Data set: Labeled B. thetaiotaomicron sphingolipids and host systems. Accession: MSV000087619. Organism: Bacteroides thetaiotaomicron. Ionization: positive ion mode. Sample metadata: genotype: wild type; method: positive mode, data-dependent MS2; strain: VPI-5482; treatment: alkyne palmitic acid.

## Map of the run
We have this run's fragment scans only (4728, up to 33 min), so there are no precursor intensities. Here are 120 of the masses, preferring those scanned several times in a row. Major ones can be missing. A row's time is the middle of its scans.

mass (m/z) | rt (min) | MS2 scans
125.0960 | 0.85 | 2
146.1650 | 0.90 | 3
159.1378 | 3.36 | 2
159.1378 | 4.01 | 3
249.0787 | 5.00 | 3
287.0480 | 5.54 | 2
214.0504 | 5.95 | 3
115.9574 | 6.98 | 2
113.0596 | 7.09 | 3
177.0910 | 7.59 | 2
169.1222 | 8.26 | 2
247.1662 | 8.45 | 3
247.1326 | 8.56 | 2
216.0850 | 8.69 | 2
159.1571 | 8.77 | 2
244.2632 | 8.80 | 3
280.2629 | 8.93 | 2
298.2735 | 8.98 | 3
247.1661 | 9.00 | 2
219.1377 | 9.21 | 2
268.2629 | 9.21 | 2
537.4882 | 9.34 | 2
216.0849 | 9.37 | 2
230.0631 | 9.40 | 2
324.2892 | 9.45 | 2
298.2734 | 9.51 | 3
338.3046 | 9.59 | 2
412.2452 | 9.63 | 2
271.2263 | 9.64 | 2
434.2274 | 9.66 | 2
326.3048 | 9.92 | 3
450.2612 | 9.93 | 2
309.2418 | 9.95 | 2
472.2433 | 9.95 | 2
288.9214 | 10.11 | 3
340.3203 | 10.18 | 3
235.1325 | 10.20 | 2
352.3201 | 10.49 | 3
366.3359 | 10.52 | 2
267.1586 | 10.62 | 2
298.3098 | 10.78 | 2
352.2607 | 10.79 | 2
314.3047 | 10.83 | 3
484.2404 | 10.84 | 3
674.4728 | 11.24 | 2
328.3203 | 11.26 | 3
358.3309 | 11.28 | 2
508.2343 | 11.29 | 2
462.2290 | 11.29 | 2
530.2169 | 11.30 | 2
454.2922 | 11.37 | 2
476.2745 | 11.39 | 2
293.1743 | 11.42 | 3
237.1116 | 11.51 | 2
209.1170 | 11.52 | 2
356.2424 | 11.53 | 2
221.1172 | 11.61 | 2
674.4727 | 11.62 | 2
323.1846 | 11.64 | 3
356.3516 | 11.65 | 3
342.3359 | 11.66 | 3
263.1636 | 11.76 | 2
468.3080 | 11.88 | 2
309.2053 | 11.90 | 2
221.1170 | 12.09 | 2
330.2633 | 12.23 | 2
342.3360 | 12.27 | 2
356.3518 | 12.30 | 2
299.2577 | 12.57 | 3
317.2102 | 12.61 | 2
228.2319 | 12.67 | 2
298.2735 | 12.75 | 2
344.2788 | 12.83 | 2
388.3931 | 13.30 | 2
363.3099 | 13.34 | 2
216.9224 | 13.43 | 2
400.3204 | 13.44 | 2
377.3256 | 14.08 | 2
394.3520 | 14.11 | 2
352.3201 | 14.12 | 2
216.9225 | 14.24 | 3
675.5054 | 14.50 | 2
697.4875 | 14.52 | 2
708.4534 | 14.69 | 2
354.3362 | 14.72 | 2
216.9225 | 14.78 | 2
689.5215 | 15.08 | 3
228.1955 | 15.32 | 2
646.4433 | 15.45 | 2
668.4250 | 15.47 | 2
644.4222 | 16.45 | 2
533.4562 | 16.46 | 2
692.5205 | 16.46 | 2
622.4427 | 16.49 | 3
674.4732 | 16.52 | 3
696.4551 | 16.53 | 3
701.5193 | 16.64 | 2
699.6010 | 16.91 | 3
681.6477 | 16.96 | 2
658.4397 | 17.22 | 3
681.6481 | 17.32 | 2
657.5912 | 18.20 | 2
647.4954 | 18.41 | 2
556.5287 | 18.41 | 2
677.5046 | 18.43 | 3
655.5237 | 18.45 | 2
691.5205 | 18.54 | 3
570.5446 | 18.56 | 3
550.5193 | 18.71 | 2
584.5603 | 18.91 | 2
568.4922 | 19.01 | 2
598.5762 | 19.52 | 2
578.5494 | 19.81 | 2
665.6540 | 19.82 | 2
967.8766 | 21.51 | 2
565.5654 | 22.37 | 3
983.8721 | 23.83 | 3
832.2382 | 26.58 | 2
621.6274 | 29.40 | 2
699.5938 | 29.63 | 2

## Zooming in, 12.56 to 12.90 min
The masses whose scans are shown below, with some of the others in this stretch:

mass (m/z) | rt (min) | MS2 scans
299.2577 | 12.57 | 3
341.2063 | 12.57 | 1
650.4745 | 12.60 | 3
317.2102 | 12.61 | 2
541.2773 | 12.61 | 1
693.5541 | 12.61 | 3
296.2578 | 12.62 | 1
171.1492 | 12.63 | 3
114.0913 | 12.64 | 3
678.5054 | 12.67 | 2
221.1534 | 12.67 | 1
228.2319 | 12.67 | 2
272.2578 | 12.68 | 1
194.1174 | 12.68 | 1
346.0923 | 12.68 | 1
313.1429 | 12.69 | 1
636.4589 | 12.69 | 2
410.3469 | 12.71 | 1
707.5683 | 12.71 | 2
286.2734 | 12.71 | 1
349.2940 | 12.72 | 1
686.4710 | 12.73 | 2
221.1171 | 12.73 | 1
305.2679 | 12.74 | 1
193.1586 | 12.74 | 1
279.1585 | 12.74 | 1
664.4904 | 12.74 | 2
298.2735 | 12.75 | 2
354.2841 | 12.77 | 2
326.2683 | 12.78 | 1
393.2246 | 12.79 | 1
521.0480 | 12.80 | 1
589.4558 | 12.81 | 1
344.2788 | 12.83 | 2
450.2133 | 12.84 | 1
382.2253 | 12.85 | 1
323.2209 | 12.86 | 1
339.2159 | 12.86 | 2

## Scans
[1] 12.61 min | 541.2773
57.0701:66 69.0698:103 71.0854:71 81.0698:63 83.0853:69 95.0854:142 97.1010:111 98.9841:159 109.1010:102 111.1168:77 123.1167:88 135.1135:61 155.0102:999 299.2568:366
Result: A weak lead: LPI 15:0, C24H47O12P, [M+H-H2O]+.
Peaks: 57.0701 = C4H9+; 69.0698 = C5H9+; 71.0854 = C5H11+; 81.0698 = C6H9+; 83.0853 = C6H11+; 95.0854 = C7H11+; 97.1010 = C7H13+; 98.9841 = H4O4P+; 109.1010 = C8H13+; 111.1168 = C8H15+; 123.1167 = C9H15+; 155.0102 = C3H8O5P+; 299.2568 = C18H35O3+

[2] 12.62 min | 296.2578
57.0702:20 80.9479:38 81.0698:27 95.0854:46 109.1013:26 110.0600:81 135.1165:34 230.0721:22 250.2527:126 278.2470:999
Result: Likely formula C18H33NO2 ([M+H]+, ion C18H34NO2+).
Peaks: 95.0854 = C7H11+; 110.0600 = C6H8NO+; 250.2527 = C17H32N+ (CH2O2 lost); 278.2470 = C18H32NO+ (H2O lost)

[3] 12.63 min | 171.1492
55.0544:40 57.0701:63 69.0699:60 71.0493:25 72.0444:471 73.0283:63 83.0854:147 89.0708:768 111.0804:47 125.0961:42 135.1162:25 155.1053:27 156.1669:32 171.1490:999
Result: Likely formula C9H18N2O ([M+H]+, ion C9H19N2O+).
Peaks: 55.0544 = C4H7+; 57.0701 = C4H9+; 69.0699 = C5H9+; 72.0444 = C3H6NO+ (C6H13N lost); 83.0854 = C6H11+ (C3H8N2O lost); 89.0708 = C3H9N2O+ (C6H10 lost); 111.0804 = C7H11O+ (C2H8N2 lost); 125.0961 = C8H13O+ (CH6N2 lost); 171.1490 = C9H19N2O+ precursor
Chance of each structure for C9H18N2O [M+H]+: 3-Cyclohexyl-1,1-dimethylurea, CN(C)C(=O)NC1CCCCC1: 36%; other: 64%

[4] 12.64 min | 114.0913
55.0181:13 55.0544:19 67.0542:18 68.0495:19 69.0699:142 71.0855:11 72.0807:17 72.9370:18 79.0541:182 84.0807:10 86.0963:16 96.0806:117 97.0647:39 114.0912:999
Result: Ion formula C6H12NO+; adduct and structure open.
Peaks: 55.0181 = C3H3O+ (C3H9N lost); 55.0544 = C4H7+ (C2H5NO lost); 67.0542 = C5H7+ (CH5NO lost); 68.0495 = C4H6N+ (C2H6O lost); 69.0699 = C5H9+ (CH3NO lost); 71.0855 = C5H11+ (HNCO lost); 72.0807 = C4H10N+ (C2H2O lost); 79.0541 = C6H7+ (H2O + NH3 lost); 84.0807 = C5H10N+ (CH2O lost); 86.0963 = C5H12N+ (CO lost); 96.0806 = C6H10N+ (H2O lost); 97.0647 = C6H9O+ (NH3 lost); 114.0912 = C6H12NO+ precursor

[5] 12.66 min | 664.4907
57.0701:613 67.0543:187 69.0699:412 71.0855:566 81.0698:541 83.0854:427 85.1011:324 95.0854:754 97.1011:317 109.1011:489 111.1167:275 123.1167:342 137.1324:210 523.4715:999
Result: Lipid: PE 30:0 (C35H70NO8P, [M+H]+).
Peaks: 57.0701 = C4H9+; 67.0543 = C5H7+; 69.0699 = C5H9+; 71.0855 = C5H11+; 81.0698 = C6H9+; 83.0854 = C6H11+; 85.1011 = C6H13+; 95.0854 = C7H11+; 97.1011 = C7H13+; 109.1011 = C8H13+; 111.1167 = C8H15+; 123.1167 = C9H15+; 137.1324 = C10H17+; 523.4715 = C33H63O4+

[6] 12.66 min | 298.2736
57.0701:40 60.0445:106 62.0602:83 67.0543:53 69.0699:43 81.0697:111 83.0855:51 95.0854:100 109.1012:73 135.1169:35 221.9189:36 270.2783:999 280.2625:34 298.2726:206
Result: Ion formula C18H36NO2+; adduct and structure open.
Peaks: 57.0701 = C4H9+; 60.0445 = C2H6NO+; 62.0602 = C2H8NO+; 67.0543 = C5H7+; 69.0699 = C5H9+; 81.0697 = C6H9+; 83.0855 = C6H11+; 95.0854 = C7H11+; 109.1012 = C8H13+; 270.2783 = C17H36NO+ (CO lost); 298.2726 = C18H36NO2+ precursor

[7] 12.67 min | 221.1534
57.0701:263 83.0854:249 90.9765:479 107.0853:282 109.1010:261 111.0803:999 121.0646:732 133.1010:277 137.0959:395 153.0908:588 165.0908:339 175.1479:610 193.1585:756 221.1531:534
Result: Ion formula C14H21O2+; adduct and structure open.
Peaks: 57.0701 = C4H9+; 83.0854 = C6H11+; 107.0853 = C8H11+; 109.1010 = C8H13+; 111.0803 = C7H11O+; 121.0646 = C8H9O+; 133.1010 = C10H13+ (C4H8O2 lost); 137.0959 = C9H13O+ (C5H8O lost); 153.0908 = C9H13O2+ (C5H8 lost); 165.0908 = C10H13O2+ (C4H8 lost); 175.1479 = C13H19+ (CH2O2 lost); 193.1585 = C13H21O+ (CO lost); 221.1531 = C14H21O2+ precursor

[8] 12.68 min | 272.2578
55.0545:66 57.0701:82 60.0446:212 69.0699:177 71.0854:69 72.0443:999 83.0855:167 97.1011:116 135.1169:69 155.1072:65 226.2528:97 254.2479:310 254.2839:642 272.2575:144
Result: Likely formula C16H33NO2 ([M+H]+, ion C16H34NO2+).
Peaks: 55.0545 = C4H7+; 57.0701 = C4H9+; 60.0446 = C2H6NO+; 69.0699 = C5H9+; 71.0854 = C5H11+; 72.0443 = C3H6NO+; 83.0855 = C6H11+; 97.1011 = C7H13+; 135.1169 = C10H15+; 226.2528 = C15H32N+ (CH2O2 lost); 254.2479 = C16H32NO+ (H2O lost); 272.2575 = C16H34NO2+ precursor

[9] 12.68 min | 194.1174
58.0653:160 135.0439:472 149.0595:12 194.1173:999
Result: Ion formula C11H16NO2+; adduct and structure open.
Peaks: 58.0653 = C3H8N+; 135.0439 = C8H7O2+ (C3H9N lost); 194.1173 = C11H16NO2+ precursor
Chance of each structure for C11H16NO2 [M]+: (4-carboxyphenyl)methyl-trimethylazanium, C[N+](C)(C)Cc1ccc(C(=O)O)cc1: 52%; (3-carboxyphenyl)methyl-trimethylazanium, C[N+](C)(C)Cc1cccc(C(=O)O)c1: 5%; other: 43%

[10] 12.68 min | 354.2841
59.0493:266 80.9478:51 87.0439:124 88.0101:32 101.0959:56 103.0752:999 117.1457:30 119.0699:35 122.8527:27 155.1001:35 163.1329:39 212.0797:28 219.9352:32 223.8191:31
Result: Likely formula C17H36O6 ([M+NH4]+, ion C17H40NO6+).
Peaks: 59.0493 = C3H7O+; 87.0439 = C4H7O2+; 101.0959 = C6H13O+; 103.0752 = C5H11O2+
Chance of each structure for C17H36O6 [M+NH4]+: CCCCOCCOCCOCOCCOCCOCCCC: 38%; other: 62%

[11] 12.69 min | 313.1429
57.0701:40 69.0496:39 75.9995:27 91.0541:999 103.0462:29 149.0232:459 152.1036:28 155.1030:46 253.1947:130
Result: [M+H]+ of C19H20O4; probably Benzyl butyl phthalate, CCCCOC(=O)c1ccccc1C(=O)OCc1ccccc1 or a near isomer.
Peaks: 57.0701 = C4H9+; 91.0541 = C7H7+; 149.0232 = C8H5O3+

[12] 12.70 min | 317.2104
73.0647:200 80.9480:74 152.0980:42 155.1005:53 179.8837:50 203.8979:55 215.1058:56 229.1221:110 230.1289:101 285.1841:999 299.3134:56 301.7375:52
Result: Formula candidates: C20H29O3+ 0.63. Under C20H29O3+: peaks explained: 285.1841 C19H25O2+, 229.1221 C15H17O2+, 215.1058 C14H15O2+, 73.0647 C4H9O+. Mass differences fit CH4O to 285.1841.

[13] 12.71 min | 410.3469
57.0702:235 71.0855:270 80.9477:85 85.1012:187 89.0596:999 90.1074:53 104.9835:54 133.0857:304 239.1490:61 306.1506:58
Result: Tentatively 2-[2-[2-[2-(2-undecoxyethoxy)ethoxy]ethoxy]ethoxy]ethanol, CCCCCCCCCCCOCCOCCOCCOCCOCCO or a related isomer (C21H44O6, [M+NH4]+).
Peaks: 57.0702 = C4H9+; 71.0855 = C5H11+; 85.1012 = C6H13+; 239.1490 = C10H23O6+

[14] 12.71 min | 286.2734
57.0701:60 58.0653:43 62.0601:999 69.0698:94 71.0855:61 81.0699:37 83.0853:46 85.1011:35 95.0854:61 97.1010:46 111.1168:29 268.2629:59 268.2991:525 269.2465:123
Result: Level 3: NAE 15:0 | C17H35NO2 | [M+H]+.
Peaks: 57.0701 = C4H9+; 58.0653 = C3H8N+; 62.0601 = C2H8NO+; 69.0698 = C5H9+; 71.0855 = C5H11+; 83.0853 = C6H11+; 95.0854 = C7H11+; 97.1010 = C7H13+; 268.2629 = C17H34NO+ (H2O lost); 269.2465 = C17H33O2+ (NH3 lost)

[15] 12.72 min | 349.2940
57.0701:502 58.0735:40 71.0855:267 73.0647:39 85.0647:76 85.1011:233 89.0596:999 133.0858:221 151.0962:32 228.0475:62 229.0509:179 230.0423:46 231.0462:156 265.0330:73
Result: Tentatively 2-[2-[2-(2-undecoxyethoxy)ethoxy]ethoxy]ethanol, CCCCCCCCCCCOCCOCCOCCOCCO or a related isomer (C19H40O5, [M+H]+). Class: Organooxygen compounds.
Peaks: 57.0701 = C4H9+; 71.0855 = C5H11+; 85.0647 = C5H9O+; 85.1011 = C6H13+

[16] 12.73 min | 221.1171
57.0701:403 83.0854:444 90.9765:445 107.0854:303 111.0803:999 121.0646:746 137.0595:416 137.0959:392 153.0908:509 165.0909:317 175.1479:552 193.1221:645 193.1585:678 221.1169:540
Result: Likely formula C13H16O3 ([M+H]+, ion C13H17O3+).
Peaks: 57.0701 = C4H9+; 83.0854 = C6H11+; 107.0854 = C8H11+; 111.0803 = C7H11O+; 121.0646 = C8H9O+; 137.0595 = C8H9O2+ (C5H8O lost); 137.0959 = C9H13O+ (C4H4O2 lost); 153.0908 = C9H13O2+ (C4H4O lost); 165.0909 = C10H13O2+ (C3H4O lost); 193.1221 = C12H17O2+ (CO lost); 221.1169 = C13H17O3+ precursor

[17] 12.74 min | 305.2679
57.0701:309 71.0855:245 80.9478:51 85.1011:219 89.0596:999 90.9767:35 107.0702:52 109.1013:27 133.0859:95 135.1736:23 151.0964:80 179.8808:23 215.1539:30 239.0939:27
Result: [M+H]+ of C17H36O4; probably 2-[2-(2-undecoxyethoxy)ethoxy]ethanol, CCCCCCCCCCCOCCOCCOCCO or a near isomer. Class: Organooxygen compounds.
Peaks: 57.0701 = C4H9+; 71.0855 = C5H11+; 85.1011 = C6H13+; 107.0702 = C4H11O3+; 151.0964 = C6H15O4+

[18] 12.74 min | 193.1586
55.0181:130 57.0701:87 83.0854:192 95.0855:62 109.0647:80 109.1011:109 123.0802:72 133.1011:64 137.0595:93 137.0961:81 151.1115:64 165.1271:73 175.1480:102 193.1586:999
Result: Ion formula C13H21O+; adduct and structure open.
Peaks: 55.0181 = C3H3O+; 57.0701 = C4H9+; 83.0854 = C6H11+; 95.0855 = C7H11+ (C6H10O lost); 109.0647 = C7H9O+ (C6H12 lost); 109.1011 = C8H13+ (C5H8O lost); 123.0802 = C8H11O+ (C5H10 lost); 133.1011 = C10H13+ (C3H8O lost); 137.0961 = C9H13O+ (C4H8 lost); 151.1115 = C10H15O+ (C3H6 lost); 165.1271 = C11H17O+ (C2H4 lost); 175.1480 = C13H19+ (H2O lost); 193.1586 = C13H21O+ precursor

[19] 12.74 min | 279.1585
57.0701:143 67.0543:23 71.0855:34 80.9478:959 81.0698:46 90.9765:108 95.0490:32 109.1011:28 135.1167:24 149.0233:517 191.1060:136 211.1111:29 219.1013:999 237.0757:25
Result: Tentative composition C16H23O4+.
Peaks: 57.0701 = C4H9+; 81.0698 = C6H9+; 149.0233 = C8H5O3+; 191.1060 = C12H15O2+ (C4H8O2 lost); 219.1013 = C13H15O3+ (C3H8O lost)

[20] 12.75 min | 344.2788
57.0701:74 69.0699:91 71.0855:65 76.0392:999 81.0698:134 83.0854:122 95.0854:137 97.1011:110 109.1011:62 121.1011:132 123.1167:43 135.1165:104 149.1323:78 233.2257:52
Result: Ion formula C19H38NO4+; adduct and structure open.
Peaks: 57.0701 = C4H9+; 69.0699 = C5H9+; 71.0855 = C5H11+; 76.0392 = C2H6NO2+; 81.0698 = C6H9+; 83.0854 = C6H11+; 95.0854 = C7H11+; 97.1011 = C7H13+; 109.1011 = C8H13+; 121.1011 = C9H13+; 123.1167 = C9H15+; 135.1165 = C10H15+; 149.1323 = C11H17+; 233.2257 = C17H29+

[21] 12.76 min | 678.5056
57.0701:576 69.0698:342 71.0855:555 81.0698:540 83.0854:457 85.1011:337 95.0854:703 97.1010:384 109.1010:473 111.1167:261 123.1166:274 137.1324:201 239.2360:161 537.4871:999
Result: [M+H]+ of PE 31:0, C36H72NO8P (rule-based lipid annotation). Only the total of carbons and double bonds is known.
Peaks: 57.0701 = C4H9+; 69.0698 = C5H9+; 71.0855 = C5H11+; 81.0698 = C6H9+; 83.0854 = C6H11+; 85.1011 = C6H13+; 95.0854 = C7H11+; 97.1010 = C7H13+; 109.1010 = C8H13+; 111.1167 = C8H15+; 123.1166 = C9H15+; 137.1324 = C10H17+; 239.2360 = C16H31O+; 537.4871 = C34H65O4+

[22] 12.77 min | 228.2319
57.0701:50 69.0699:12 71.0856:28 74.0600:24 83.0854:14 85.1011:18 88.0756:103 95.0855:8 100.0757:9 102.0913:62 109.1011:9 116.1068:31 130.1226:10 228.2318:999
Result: [M+H]+ of C14H29NO: Tetradecanamide, CCCCCCCCCCCCCC(N)=O, or an isomer much like it.
Peaks: 57.0701 = C4H9+; 69.0699 = C5H9+; 71.0856 = C5H11+; 74.0600 = C3H8NO+; 83.0854 = C6H11+; 85.1011 = C6H13+; 88.0756 = C4H10NO+; 95.0855 = C7H11+; 100.0757 = C5H10NO+; 102.0913 = C5H12NO+; 109.1011 = C8H13+; 116.1068 = C6H14NO+; 130.1226 = C7H16NO+ (C7H14 lost); 228.2318 = C14H30NO+ precursor

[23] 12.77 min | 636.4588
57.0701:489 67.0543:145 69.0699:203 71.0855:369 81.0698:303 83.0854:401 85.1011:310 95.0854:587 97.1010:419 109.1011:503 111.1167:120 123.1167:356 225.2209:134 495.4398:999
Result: phosphatidylethanolamine; PE 28:0; C33H66NO8P; [M+H]+.
Peaks: 57.0701 = C4H9+; 67.0543 = C5H7+; 69.0699 = C5H9+; 71.0855 = C5H11+; 81.0698 = C6H9+; 83.0854 = C6H11+; 85.1011 = C6H13+; 95.0854 = C7H11+; 97.1010 = C7H13+; 109.1011 = C8H13+; 111.1167 = C8H15+; 123.1167 = C9H15+; 225.2209 = C15H29O+; 495.4398 = C31H59O4+

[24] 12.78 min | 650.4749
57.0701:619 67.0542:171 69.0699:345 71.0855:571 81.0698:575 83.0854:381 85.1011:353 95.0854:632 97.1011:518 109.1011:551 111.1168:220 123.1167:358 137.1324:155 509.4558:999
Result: [M+H]+ of PE 29:0, C34H68NO8P (rule-based lipid annotation).
Peaks: 57.0701 = C4H9+; 67.0542 = C5H7+; 69.0699 = C5H9+; 71.0855 = C5H11+; 81.0698 = C6H9+; 83.0854 = C6H11+; 85.1011 = C6H13+; 95.0854 = C7H11+; 97.1011 = C7H13+; 109.1011 = C8H13+; 111.1168 = C8H15+; 123.1167 = C9H15+; 137.1324 = C10H17+; 509.4558 = C32H61O4+

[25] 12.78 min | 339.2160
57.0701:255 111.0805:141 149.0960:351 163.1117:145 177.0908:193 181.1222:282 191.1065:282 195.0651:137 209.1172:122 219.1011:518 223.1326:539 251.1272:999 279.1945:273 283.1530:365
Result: Likely formula C19H30O5 ([M+H]+, ion C19H31O5+).
Peaks: 57.0701 = C4H9+; 111.0805 = C7H11O+; 149.0960 = C10H13O+; 163.1117 = C11H15O+; 177.0908 = C11H13O2+; 181.1222 = C11H17O2+; 191.1065 = C12H15O2+; 195.0651 = C10H11O4+; 209.1172 = C12H17O3+; 223.1326 = C13H19O3+; 251.1272 = C14H19O4+ (C5H12O lost); 279.1945 = C17H27O3+ (C2H4O2 lost); 283.1530 = C15H23O5+ (C4H8 lost)

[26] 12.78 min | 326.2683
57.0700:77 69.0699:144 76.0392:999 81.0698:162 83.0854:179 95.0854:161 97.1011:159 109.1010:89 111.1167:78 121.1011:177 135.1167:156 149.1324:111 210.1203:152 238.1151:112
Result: Likely the lipid FA 17:1 amide of glycine (C19H35NO3, [M+H]+).
Peaks: 57.0700 = C4H9+; 69.0699 = C5H9+; 76.0392 = C2H6NO2+; 81.0698 = C6H9+; 83.0854 = C6H11+; 95.0854 = C7H11+; 97.1011 = C7H13+; 109.1010 = C8H13+; 111.1167 = C8H15+; 121.1011 = C9H13+; 135.1167 = C10H15+; 149.1324 = C11H17+

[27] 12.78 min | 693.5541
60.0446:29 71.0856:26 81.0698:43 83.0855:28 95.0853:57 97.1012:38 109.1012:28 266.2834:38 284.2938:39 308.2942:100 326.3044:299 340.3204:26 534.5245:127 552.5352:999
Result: Likely formula C37H77N2O7P ([M+H]+, ion C37H78N2O7P+).
Peaks: 81.0698 = C6H9+; 95.0853 = C7H11+; 308.2942 = C20H38NO+; 326.3044 = C20H40NO2+; 534.5245 = C35H68NO2+; 552.5352 = C35H70NO3+

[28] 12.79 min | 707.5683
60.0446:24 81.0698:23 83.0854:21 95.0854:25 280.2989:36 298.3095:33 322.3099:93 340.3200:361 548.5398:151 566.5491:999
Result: Likely formula C38H79N2O7P ([M+H]+, ion C38H80N2O7P+).
Peaks: 322.3099 = C21H40NO+; 340.3200 = C21H42NO2+; 548.5398 = C36H70NO2+; 566.5491 = C36H72NO3+

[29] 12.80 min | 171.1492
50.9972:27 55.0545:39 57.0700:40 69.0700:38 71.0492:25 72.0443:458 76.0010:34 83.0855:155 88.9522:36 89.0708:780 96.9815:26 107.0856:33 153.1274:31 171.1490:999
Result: Likely formula C9H18N2O ([M+H]+, ion C9H19N2O+).
Peaks: 55.0545 = C4H7+; 57.0700 = C4H9+; 69.0700 = C5H9+; 72.0443 = C3H6NO+ (C6H13N lost); 83.0855 = C6H11+ (C3H8N2O lost); 89.0708 = C3H9N2O+ (C6H10 lost); 107.0856 = C8H11+; 171.1490 = C9H19N2O+ precursor
Chance of each structure for C9H18N2O [M+H]+: 3-Cyclohexyl-1,1-dimethylurea, CN(C)C(=O)NC1CCCCC1: 24%; other: 76%

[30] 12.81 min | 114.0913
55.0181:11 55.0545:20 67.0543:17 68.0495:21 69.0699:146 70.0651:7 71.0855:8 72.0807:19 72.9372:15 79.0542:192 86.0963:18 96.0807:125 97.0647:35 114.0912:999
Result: Ion formula C6H12NO+; adduct and structure open. Possibly formed in the source.
Peaks: 55.0181 = C3H3O+ (C3H9N lost); 55.0545 = C4H7+ (C2H5NO lost); 67.0543 = C5H7+ (CH5NO lost); 68.0495 = C4H6N+ (C2H6O lost); 69.0699 = C5H9+ (CH3NO lost); 71.0855 = C5H11+ (HNCO lost); 72.0807 = C4H10N+ (C2H2O lost); 79.0542 = C6H7+ (H2O + NH3 lost); 86.0963 = C5H12N+ (CO lost); 96.0807 = C6H10N+ (H2O lost); 97.0647 = C6H9O+ (NH3 lost); 114.0912 = C6H12NO+ precursor

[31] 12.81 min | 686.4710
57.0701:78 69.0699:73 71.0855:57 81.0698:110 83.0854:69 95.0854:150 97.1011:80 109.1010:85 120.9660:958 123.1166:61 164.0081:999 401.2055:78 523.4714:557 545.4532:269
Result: Likely formula C35H70NO8P ([M+Na]+, ion C35H70NNaO8P+). Class: Glycerophospholipids.
Peaks: 57.0701 = C4H9+; 69.0699 = C5H9+; 71.0855 = C5H11+; 81.0698 = C6H9+; 83.0854 = C6H11+; 95.0854 = C7H11+; 97.1011 = C7H13+; 109.1010 = C8H13+; 123.1166 = C9H15+; 164.0081 = C2H8NNaO4P+; 401.2055 = C18H35NaO6P+; 523.4714 = C33H63O4+; 545.4532 = C33H62NaO4+

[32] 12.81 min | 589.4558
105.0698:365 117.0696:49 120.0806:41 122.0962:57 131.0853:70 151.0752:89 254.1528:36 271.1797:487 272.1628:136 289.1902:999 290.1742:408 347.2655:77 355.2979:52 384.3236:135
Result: Formula candidates: C35H61N2O5+ 0.11. Low-mass fragments fit 151.0752 C9H11O2+, 131.0853 C10H11+, 122.0962 C8H12N+, 105.0698 C8H9+.

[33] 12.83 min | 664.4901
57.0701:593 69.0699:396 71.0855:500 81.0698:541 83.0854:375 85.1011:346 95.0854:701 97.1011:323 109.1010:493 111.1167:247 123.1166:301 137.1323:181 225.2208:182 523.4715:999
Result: PE 30:0, C35H70NO8P, [M+H]+; phosphatidylethanolamine by its class-specific fragments.
Peaks: 57.0701 = C4H9+; 69.0699 = C5H9+; 71.0855 = C5H11+; 81.0698 = C6H9+; 83.0854 = C6H11+; 85.1011 = C6H13+; 95.0854 = C7H11+; 97.1011 = C7H13+; 109.1010 = C8H13+; 111.1167 = C8H15+; 123.1166 = C9H15+; 137.1323 = C10H17+; 225.2208 = C15H29O+; 523.4715 = C33H63O4+

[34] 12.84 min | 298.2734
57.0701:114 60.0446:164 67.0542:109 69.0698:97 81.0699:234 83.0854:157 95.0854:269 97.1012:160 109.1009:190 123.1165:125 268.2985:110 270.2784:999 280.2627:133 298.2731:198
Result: Ion formula C18H36NO2+; adduct and structure open.
Peaks: 57.0701 = C4H9+; 60.0446 = C2H6NO+; 67.0542 = C5H7+; 69.0698 = C5H9+; 81.0699 = C6H9+; 83.0854 = C6H11+; 95.0854 = C7H11+; 97.1012 = C7H13+; 109.1009 = C8H13+; 123.1165 = C9H15+; 270.2784 = C17H36NO+ (CO lost); 280.2627 = C18H34NO+ (H2O lost); 298.2731 = C18H36NO2+ precursor

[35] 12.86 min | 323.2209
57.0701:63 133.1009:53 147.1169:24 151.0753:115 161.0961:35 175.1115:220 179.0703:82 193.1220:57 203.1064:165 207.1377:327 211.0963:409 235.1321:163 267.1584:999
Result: Likely formula C19H30O4 ([M+H]+, ion C19H31O4+).
Peaks: 57.0701 = C4H9+; 133.1009 = C10H13+; 151.0753 = C9H11O2+; 175.1115 = C12H15O+; 179.0703 = C10H11O3+; 193.1220 = C12H17O2+; 207.1377 = C13H19O2+; 211.0963 = C11H15O4+; 235.1321 = C14H19O3+ (C5H12O lost); 267.1584 = C15H23O4+ (C4H8 lost)

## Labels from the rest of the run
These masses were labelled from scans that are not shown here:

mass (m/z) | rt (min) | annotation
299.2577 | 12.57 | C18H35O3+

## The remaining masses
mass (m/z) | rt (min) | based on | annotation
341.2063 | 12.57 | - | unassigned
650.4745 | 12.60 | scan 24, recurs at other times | PE 29:0, C34H68NO8P [M+H]+ (perhaps background, or a peak's tail)
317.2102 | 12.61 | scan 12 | unassigned
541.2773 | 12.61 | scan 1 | tentatively LPI 15:0, C24H47O12P [M+H-H2O]+
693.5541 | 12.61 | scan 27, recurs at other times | probably C37H77N2O7P [M+H]+ (perhaps background, or a peak's tail)
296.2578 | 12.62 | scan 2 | probably C18H33NO2 [M+H]+
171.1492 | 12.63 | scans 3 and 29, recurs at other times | probably C9H18N2O [M+H]+ (perhaps background, or a peak's tail)
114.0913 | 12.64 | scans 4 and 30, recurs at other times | C6H12NO+ (perhaps background, or a peak's tail)
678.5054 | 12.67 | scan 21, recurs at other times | PE 31:0, C36H72NO8P [M+H]+ (perhaps background, or a peak's tail)
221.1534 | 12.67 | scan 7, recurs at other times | C14H21O2+ (perhaps background, or a peak's tail)
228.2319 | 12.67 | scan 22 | Tetradecanamide or an isomer, C14H29NO [M+H]+, usually a lab contaminant
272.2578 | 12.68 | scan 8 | probably C16H33NO2 [M+H]+
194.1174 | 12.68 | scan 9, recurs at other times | C11H16NO2+ (perhaps background, or a peak's tail)
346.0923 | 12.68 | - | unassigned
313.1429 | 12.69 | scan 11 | likely Benzyl butyl phthalate or an isomer, C19H20O4 [M+H]+, usually a lab contaminant
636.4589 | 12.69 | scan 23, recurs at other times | PE 28:0, C33H66NO8P [M+H]+ (perhaps background, or a peak's tail)
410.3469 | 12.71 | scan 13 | tentatively 2-[2-[2-[2-(2-undecoxyethoxy)ethoxy]ethoxy]ethoxy]ethanol or an isomer, C21H44O6 [M+NH4]+, usually a lab contaminant
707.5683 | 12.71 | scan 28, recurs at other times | probably C38H79N2O7P [M+H]+ (perhaps background, or a peak's tail)
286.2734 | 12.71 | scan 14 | NAE 15:0, C17H35NO2 [M+H]+
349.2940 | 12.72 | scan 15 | tentatively 2-[2-[2-(2-undecoxyethoxy)ethoxy]ethoxy]ethanol or an isomer, C19H40O5 [M+H]+, usually a lab contaminant
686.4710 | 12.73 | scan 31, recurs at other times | probably C35H70NO8P [M+Na]+ (perhaps background, or a peak's tail)
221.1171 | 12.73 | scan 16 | probably C13H16O3 [M+H]+
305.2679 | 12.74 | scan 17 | likely 2-[2-(2-undecoxyethoxy)ethoxy]ethanol or an isomer, C17H36O4 [M+H]+, usually a lab contaminant
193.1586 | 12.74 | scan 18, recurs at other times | C13H21O+ (perhaps background, or a peak's tail)
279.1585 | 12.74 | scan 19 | tentatively C16H23O4+
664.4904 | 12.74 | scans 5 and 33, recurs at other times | PE 30:0, C35H70NO8P [M+H]+ (perhaps background, or a peak's tail)
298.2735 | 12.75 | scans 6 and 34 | C18H36NO2+
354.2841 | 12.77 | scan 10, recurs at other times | probably C17H36O6 [M+NH4]+ (perhaps background, or a peak's tail)
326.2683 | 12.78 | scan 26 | likely FA 17:1 amide of glycine, C19H35NO3 [M+H]+
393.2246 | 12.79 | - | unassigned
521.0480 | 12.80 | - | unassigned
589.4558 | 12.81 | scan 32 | unassigned
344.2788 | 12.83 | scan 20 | C19H38NO4+
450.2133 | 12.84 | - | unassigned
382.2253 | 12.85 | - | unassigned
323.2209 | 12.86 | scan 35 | probably C19H30O4 [M+H]+
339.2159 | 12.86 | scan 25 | probably C19H30O5 [M+H]+